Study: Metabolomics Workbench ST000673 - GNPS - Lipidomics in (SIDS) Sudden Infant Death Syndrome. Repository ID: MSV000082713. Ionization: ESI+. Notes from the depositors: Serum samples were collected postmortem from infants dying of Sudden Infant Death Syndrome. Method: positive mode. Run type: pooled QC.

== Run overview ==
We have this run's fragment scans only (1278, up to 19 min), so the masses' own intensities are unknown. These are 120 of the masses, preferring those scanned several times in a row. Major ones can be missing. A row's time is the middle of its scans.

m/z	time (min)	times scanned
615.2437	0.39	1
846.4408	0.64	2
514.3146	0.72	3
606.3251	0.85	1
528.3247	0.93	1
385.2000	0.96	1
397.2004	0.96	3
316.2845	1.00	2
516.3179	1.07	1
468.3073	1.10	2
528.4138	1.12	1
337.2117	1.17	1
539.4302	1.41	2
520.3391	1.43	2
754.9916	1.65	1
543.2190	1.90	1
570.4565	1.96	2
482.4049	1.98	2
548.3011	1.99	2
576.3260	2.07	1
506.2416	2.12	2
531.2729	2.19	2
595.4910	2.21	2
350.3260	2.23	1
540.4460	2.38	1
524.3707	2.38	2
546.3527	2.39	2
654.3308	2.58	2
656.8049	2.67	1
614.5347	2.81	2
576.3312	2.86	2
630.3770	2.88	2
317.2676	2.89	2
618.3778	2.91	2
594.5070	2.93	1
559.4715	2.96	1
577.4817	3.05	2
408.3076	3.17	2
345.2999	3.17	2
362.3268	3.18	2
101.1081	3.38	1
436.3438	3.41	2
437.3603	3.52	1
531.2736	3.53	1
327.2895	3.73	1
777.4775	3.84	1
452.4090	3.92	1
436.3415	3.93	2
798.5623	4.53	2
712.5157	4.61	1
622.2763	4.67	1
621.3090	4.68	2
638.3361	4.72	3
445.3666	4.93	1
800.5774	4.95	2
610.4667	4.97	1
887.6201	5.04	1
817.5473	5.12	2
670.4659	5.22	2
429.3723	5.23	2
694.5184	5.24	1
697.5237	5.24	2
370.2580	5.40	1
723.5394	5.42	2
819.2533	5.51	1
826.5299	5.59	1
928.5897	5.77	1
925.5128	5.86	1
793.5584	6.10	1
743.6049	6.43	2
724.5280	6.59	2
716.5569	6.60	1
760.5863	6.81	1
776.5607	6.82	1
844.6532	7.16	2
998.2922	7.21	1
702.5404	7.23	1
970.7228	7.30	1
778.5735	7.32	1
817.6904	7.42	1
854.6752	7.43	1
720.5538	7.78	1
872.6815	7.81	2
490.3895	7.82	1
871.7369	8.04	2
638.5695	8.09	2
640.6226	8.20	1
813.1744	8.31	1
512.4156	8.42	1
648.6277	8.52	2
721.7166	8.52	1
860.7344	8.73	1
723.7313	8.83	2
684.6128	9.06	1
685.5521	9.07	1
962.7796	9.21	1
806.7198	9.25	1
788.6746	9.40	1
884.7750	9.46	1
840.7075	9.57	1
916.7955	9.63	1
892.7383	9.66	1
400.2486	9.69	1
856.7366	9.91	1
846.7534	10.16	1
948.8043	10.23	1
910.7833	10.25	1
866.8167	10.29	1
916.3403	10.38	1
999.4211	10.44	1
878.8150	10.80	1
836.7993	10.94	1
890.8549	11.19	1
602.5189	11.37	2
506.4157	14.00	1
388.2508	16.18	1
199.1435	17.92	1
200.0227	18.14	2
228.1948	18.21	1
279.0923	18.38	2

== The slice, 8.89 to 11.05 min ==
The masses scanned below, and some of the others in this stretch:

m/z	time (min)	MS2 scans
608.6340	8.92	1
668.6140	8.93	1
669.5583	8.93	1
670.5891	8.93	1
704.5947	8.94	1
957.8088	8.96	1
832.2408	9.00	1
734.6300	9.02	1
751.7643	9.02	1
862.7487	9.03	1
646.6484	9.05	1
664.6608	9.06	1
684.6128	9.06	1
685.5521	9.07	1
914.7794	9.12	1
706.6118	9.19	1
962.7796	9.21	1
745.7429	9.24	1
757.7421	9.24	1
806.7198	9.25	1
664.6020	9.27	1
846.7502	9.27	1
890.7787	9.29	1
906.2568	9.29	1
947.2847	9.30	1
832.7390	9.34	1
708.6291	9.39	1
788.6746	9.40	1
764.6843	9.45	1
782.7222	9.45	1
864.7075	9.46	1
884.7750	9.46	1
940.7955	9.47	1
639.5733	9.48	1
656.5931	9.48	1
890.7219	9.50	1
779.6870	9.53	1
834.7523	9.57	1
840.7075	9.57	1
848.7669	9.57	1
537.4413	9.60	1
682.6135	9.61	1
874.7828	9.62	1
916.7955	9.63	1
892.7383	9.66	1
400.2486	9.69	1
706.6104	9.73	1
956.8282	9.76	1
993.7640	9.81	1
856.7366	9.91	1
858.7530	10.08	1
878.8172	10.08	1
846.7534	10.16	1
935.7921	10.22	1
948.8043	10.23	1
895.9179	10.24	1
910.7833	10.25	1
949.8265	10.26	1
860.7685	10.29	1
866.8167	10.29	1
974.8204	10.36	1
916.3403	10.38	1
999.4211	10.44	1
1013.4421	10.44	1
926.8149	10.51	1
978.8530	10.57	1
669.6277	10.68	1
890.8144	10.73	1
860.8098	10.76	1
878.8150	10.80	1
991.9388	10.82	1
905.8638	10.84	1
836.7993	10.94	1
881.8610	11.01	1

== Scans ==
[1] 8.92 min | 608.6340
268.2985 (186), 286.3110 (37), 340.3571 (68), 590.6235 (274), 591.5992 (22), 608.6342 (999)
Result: C40H82NO2+; most likely C40H81NO2 as [M+H]+. No structure assigned. Confidence 1.00. Class: Fatty Acyls.
Annotated peaks: 268.2985 C18H38N+; 286.3110 C18H40NO+; 340.3571 C22H46NO+; 590.6235 C40H80NO+ (H2O lost); 608.6342 C40H82NO2+ (precursor)

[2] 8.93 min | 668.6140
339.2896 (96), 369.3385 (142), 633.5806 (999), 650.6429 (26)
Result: C41H82NO5+; most likely C41H78O5 as [M+NH4]+. No structure assigned. Confidence 1.00. Class: Glycerolipids.
Annotated peaks: 339.2896 C21H39O3+; 369.3385 C23H45O3+; 633.5806 C41H77O4+ (H2O + NH3 lost)

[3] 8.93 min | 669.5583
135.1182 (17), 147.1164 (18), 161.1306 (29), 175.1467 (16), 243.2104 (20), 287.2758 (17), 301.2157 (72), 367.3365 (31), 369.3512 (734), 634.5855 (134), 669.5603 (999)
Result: [M+H]+ of C47H72O2; a weak lead is CC(C=CC1=C(C)CCCC1(C)C)=CC=CC(C)=CC(=O)OC1CCC2(C)C(=CCC3C2CCC2(C)C(C(C)CCCC(C)C)CCC32)C1 or something close to it. Confidence 0.50.
Annotated peaks: 301.2157 C20H29O2+; 367.3365 C27H43+; 369.3512 C27H45+; 669.5603 C47H73O2+ (precursor)
Candidates for C47H72O2 [M+H]+, with the chance of each: CC(C=CC1=C(C)CCCC1(C)C)=CC=CC(C)=CC(=O)OC1CCC2(C)C(=CCC3C2CCC2(C)C(C(C)CCCC(C)C)CCC32)C1, p=0.26; CC(C=CC1=C(C)CCCC1(C)C)=CC=CC(C)=CC(=O)OC1CCC2(C)C(=CCC3C4CC(C(C)CCCC(C)C)CC4(C)CCC32)C1, p=0.11; other, p=0.63

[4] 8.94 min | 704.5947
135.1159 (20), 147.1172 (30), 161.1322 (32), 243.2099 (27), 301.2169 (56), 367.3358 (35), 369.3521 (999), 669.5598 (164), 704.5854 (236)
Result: [M+NH4]+ of CE 20:5;O, C47H74O3. Confidence 0.94.
Annotated peaks: 301.2169 C20H29O2+; 369.3521 C27H45+; 669.5598 C47H73O2+ (H2O + NH3 lost)

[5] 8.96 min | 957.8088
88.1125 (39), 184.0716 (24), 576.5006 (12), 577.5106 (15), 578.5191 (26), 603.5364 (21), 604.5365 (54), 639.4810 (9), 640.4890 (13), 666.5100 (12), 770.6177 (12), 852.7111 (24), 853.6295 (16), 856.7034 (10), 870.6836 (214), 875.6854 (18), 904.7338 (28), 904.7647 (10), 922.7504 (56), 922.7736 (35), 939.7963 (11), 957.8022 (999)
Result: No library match. No formula scored well. Precursor loses H2O + NH3 to 922.7736. By mass alone: 88.1125 C5H14N+.

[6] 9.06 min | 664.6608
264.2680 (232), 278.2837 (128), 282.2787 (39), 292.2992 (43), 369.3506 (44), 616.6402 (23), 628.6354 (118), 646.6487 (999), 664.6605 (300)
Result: Ion formula C43H86NO3+; adduct and structure open. Confidence 1.00. Class: Sphingolipids.
Annotated peaks: 264.2680 C18H34N+; 278.2837 C19H36N+; 292.2992 C20H38N+; 628.6354 C43H82NO+ (2 H2O lost); 646.6487 C43H84NO2+ (H2O lost); 664.6605 C43H86NO3+ (precursor)

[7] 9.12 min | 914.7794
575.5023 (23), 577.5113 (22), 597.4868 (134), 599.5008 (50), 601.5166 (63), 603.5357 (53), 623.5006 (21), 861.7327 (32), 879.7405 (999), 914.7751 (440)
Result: C57H104NO7+; most likely C57H100O7 as [M+NH4]+. No structure assigned. Confidence 0.98. Class: Glycerolipids.
Annotated peaks: 597.4868 C39H65O4+; 599.5008 C39H67O4+; 601.5166 C39H69O4+; 603.5357 C39H71O4+; 879.7405 C57H99O6+ (H2O + NH3 lost); 914.7751 C57H104NO7+ (precursor)

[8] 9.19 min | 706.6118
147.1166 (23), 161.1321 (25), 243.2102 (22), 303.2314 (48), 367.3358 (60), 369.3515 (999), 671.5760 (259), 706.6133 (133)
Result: Ion formula C47H80NO3+; adduct and structure open. Confidence 1.00. Class: Steroids and steroid derivatives.
Annotated peaks: 303.2314 C20H31O2+; 367.3358 C27H43+; 369.3515 C27H45+; 671.5760 C47H75O2+ (H2O + NH3 lost); 706.6133 C47H80NO3+ (precursor)

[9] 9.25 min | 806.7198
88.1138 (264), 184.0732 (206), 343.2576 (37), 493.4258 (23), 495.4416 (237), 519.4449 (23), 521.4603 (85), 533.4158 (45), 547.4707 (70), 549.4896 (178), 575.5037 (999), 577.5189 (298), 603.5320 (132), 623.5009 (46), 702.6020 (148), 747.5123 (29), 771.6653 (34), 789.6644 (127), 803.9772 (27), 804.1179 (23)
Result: Ion formula C50H96NO6+; adduct and structure open. Confidence 0.98. Class: Glycerolipids.
Annotated peaks: 495.4416 C31H59O4+; 547.4707 C35H63O4+; 549.4896 C35H65O4+; 575.5037 C37H67O4+; 577.5189 C37H69O4+; 603.5320 C39H71O4+

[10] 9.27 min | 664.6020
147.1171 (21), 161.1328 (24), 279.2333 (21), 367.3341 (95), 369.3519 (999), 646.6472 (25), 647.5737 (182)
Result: [M+NH4]+ of CE 18:3, C45H74O2 (rule-based lipid annotation). The chain is known only by its carbons and double bonds.
Annotated peaks: 367.3341 C27H43+; 369.3519 C27H45+; 647.5737 C45H75O2+ (NH3 lost)

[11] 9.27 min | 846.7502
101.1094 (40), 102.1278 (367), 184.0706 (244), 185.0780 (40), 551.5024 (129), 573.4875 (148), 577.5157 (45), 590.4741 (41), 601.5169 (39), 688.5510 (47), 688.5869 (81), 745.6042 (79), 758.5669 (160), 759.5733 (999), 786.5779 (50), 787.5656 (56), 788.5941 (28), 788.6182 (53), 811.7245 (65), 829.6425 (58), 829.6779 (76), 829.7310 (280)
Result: Ion formula probably C53H100NO6+.

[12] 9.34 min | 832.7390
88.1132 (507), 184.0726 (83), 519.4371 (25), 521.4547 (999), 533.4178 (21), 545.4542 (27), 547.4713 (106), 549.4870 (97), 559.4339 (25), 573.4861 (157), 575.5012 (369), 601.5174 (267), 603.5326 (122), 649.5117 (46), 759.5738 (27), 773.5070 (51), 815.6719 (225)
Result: Ion formula C52H98NO6+; adduct and structure open. Confidence 0.97. Class: Glycerolipids.
Annotated peaks: 521.4547 C33H61O4+; 547.4713 C35H63O4+; 549.4870 C35H65O4+; 573.4861 C37H65O4+; 575.5012 C37H67O4+; 601.5174 C39H69O4+; 603.5326 C39H71O4+

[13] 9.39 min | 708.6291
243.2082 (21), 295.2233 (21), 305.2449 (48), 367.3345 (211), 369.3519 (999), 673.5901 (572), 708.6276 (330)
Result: C47H82NO3+; most likely C47H78O3 as [M+NH4]+. No structure assigned. Confidence 0.99. Class: Steroids and steroid derivatives.
Annotated peaks: 367.3345 C27H43+; 369.3519 C27H45+; 673.5901 C47H77O2+ (H2O + NH3 lost); 708.6276 C47H82NO3+ (precursor)

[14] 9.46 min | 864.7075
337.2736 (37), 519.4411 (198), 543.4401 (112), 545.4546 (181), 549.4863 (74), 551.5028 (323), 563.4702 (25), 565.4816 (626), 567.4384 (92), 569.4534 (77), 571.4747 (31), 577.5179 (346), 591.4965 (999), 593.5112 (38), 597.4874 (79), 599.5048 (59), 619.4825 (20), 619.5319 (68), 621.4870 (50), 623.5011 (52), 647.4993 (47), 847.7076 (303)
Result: Ion formula C55H94NO6+; adduct and structure open. Confidence 0.99. Class: Glycerolipids.
Annotated peaks: 519.4411 C33H59O4+; 543.4401 C35H59O4+; 545.4546 C35H61O4+; 549.4863 C35H65O4+; 551.5028 C35H67O4+; 565.4816 C35H65O5+; 567.4384 C37H59O4+; 569.4534 C37H61O4+; 577.5179 C37H69O4+; 591.4965 C37H67O5+; 597.4874 C39H65O4+; 599.5048 C39H67O4+; 619.5319 C39H71O5+; 621.4870 C41H65O4+; 623.5011 C41H67O4+; 847.7076 C55H93NO5+•

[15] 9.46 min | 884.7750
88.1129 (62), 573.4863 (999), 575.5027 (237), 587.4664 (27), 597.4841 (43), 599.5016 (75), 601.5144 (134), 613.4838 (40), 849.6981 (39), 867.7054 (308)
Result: C56H102NO6+; most likely C56H98O6 as [M+NH4]+. No structure assigned. Confidence 0.99. Class: Glycerolipids.
Annotated peaks: 573.4863 C37H65O4+; 575.5027 C37H67O4+; 599.5016 C39H67O4+; 613.4838 C39H65O5+

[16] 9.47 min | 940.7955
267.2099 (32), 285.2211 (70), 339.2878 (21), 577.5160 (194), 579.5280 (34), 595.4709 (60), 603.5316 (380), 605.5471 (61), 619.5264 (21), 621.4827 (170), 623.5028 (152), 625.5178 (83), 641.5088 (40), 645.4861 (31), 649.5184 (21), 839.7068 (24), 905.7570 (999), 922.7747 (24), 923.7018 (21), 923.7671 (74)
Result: Ion formula probably C59H106NO7+.
Annotated peaks: 285.2211 C20H29O+; 577.5160 C37H69O4+; 595.4709 C39H63O4+; 603.5316 C39H71O4+; 605.5471 C39H73O4+; 623.5028 C41H67O4+; 625.5178 C41H69O4+; 905.7570 C59H101O6+ (H2O + NH3 lost); 923.7671 C59H103O7+ (NH3 lost)

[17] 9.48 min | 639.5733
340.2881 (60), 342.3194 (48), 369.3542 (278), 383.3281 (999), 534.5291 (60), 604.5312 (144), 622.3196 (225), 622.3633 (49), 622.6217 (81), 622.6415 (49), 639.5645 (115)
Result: Ion formula probably C43H75O3+. Another ion of the same compound would help confirm this.

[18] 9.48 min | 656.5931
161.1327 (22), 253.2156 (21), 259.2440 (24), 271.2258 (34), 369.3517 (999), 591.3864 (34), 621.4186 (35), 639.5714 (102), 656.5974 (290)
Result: C43H78NO3+; most likely C43H74O3 as [M+NH4]+. No structure assigned. Confidence 0.76. Class: Steroids and steroid derivatives.
Annotated peaks: 369.3517 C27H45+; 639.5714 C43H75O3+ (NH3 lost); 656.5974 C43H78NO3+ (precursor)

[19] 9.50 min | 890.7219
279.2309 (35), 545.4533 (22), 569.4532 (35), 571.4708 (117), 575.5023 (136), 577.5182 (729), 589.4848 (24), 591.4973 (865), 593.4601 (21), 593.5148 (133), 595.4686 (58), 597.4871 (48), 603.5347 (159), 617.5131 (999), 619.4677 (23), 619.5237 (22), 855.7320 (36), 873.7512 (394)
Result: Ion formula probably C57H96NO6+.
Annotated peaks: 571.4708 C37H63O4+; 575.5023 C37H67O4+; 577.5182 C37H69O4+; 591.4973 C37H67O5+; 593.5148 C37H69O5+; 595.4686 C39H63O4+; 597.4871 C39H65O4+; 603.5347 C39H71O4+; 617.5131 C39H69O5+

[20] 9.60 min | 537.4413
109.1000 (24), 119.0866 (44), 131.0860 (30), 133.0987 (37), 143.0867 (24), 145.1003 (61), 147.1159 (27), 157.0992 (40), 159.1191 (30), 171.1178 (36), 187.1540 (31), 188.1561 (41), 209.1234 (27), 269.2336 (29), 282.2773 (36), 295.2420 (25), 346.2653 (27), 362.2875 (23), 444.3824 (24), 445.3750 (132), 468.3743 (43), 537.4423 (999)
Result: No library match. No formula scored well. By mass alone: 171.1178 C13H15+, 145.1003 C11H13+, 131.0860 C10H11+.

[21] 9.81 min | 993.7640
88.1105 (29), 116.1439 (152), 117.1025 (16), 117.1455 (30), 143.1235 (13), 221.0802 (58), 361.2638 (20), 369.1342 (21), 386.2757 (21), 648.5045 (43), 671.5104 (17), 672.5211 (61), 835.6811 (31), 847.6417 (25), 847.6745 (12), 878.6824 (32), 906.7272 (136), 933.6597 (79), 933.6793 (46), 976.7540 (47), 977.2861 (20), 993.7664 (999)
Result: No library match. No formula scored well. By mass alone: 117.1025 C5H13N2O+, 116.1439 C7H18N+.

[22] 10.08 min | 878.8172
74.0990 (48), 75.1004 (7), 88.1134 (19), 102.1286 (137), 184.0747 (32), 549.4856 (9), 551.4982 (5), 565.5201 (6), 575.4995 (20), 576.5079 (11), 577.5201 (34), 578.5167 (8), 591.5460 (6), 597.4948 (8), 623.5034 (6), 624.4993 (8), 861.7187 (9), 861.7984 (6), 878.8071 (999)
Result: Ion formula probably C55H108NO6+. Confidence 0.81. Class: Glycerolipids.
Annotated peaks: 184.0747 C12H10NO+; 549.4856 C35H65O4+; 565.5201 C36H69O4+; 577.5201 C37H69O4+; 578.5167 C36H68NO4+; 878.8071 C55H108NO6+ (precursor)

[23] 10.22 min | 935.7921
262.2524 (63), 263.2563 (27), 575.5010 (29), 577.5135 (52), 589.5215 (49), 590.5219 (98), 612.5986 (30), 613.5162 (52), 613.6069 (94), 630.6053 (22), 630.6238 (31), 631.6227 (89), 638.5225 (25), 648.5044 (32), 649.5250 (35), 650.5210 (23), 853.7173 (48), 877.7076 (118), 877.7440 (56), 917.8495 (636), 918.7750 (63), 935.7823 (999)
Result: Ion formula probably C60H104NO6+. What was isolated is the M+1 isotope of that ion.

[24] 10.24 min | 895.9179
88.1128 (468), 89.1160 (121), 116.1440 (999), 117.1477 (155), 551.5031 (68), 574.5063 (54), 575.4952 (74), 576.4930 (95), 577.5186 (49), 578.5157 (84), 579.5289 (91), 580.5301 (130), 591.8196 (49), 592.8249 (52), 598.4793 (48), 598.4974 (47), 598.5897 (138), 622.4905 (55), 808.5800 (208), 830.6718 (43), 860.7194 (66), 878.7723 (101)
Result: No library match. No formula scored well. By mass alone: 116.1440 C7H18N+, 88.1128 C5H14N+.

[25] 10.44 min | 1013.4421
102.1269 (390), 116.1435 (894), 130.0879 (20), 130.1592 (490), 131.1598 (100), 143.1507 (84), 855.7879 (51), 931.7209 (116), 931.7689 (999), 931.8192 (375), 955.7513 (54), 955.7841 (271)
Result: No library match. No formula scored well. By mass alone: 130.1592 C8H20N+, 116.1435 C7H18N+, 102.1269 C6H16N+.

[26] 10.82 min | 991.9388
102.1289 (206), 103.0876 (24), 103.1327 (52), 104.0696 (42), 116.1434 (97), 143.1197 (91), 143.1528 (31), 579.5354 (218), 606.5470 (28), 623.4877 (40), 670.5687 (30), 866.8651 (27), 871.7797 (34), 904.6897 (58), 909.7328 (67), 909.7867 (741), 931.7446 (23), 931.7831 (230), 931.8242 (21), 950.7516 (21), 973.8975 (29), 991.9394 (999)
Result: Ion formula probably C62H123N2O6+. Another ion of the same compound would help confirm this.

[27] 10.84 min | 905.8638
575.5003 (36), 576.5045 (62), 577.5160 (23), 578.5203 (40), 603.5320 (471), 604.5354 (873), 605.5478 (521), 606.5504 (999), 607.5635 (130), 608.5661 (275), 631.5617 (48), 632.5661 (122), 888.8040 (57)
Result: Ion formula probably C57H113N2O5+. Another ion of the same compound would help confirm this.

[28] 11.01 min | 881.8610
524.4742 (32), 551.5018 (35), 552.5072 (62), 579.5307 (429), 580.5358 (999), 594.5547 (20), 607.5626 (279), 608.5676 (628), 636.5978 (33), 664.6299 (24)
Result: Ion formula probably C55H113N2O5+. Another ion of the same compound would help confirm this.

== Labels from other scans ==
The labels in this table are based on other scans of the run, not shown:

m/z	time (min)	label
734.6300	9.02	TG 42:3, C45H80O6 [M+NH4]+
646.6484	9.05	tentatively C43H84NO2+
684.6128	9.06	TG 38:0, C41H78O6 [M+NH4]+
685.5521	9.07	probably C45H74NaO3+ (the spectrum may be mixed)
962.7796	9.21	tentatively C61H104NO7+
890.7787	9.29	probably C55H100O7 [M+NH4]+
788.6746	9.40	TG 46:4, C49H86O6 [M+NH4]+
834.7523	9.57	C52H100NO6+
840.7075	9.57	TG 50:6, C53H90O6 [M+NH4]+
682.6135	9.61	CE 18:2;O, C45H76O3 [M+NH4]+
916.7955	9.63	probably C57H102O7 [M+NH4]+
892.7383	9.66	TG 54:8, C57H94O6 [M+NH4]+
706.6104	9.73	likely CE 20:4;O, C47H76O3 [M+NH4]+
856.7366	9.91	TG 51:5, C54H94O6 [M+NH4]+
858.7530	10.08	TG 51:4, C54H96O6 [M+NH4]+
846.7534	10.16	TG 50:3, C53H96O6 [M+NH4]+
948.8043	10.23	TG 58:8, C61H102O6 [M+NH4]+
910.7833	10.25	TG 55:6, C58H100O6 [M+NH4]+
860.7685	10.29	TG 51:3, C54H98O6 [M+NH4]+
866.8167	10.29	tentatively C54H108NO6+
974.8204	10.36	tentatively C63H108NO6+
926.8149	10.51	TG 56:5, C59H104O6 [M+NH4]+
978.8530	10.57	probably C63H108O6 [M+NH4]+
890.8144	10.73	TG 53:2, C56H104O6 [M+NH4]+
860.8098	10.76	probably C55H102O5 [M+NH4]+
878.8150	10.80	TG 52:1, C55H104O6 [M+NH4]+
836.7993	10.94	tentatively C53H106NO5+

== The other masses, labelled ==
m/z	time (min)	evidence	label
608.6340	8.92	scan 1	probably C40H81NO2 [M+H]+
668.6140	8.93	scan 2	probably C41H78O5 [M+NH4]+
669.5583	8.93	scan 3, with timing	tentatively CC(C=CC1=C(C)CCCC1(C)C)=CC=CC(C)=CC(=O)OC1CCC2(C)C(=CCC3C2CCC2(C)C(C(C)CCCC(C)C)CCC32)C1 or an isomer, C47H72O2 [M+H]+, though it may just be [M+H-H2O]+ of the molecule that gives 704.5947 (CE 20:5;O)
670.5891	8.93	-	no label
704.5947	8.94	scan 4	CE 20:5;O, C47H74O3 [M+NH4]+
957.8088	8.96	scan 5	no label
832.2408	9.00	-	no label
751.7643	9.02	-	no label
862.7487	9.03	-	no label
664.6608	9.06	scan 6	C43H86NO3+
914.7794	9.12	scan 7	probably C57H100O7 [M+NH4]+
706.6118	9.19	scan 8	C47H80NO3+
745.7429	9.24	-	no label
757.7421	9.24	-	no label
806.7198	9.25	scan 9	C50H96NO6+
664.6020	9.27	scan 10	CE 18:3, C45H74O2 [M+NH4]+
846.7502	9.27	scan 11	tentatively C53H100NO6+
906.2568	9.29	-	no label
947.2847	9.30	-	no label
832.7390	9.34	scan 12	C52H98NO6+
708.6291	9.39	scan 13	probably C47H78O3 [M+NH4]+
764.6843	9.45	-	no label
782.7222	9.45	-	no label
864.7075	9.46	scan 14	C55H94NO6+
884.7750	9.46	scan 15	probably C56H98O6 [M+NH4]+
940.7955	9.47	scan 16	tentatively C59H106NO7+
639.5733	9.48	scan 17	tentatively C43H75O3+
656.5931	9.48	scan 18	probably C43H74O3 [M+NH4]+
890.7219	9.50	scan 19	tentatively C57H96NO6+
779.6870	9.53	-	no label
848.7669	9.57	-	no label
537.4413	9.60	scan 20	no label
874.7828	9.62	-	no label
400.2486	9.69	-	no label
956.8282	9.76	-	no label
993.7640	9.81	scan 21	no label
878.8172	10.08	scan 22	tentatively C55H108NO6+
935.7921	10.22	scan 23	perhaps an isotope peak of C60H104NO6+
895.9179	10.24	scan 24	no label
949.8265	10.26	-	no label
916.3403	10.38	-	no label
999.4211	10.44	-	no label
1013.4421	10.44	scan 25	no label
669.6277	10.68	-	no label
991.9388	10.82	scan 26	tentatively C62H123N2O6+
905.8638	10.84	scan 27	tentatively C57H113N2O5+
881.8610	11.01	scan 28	tentatively C55H113N2O5+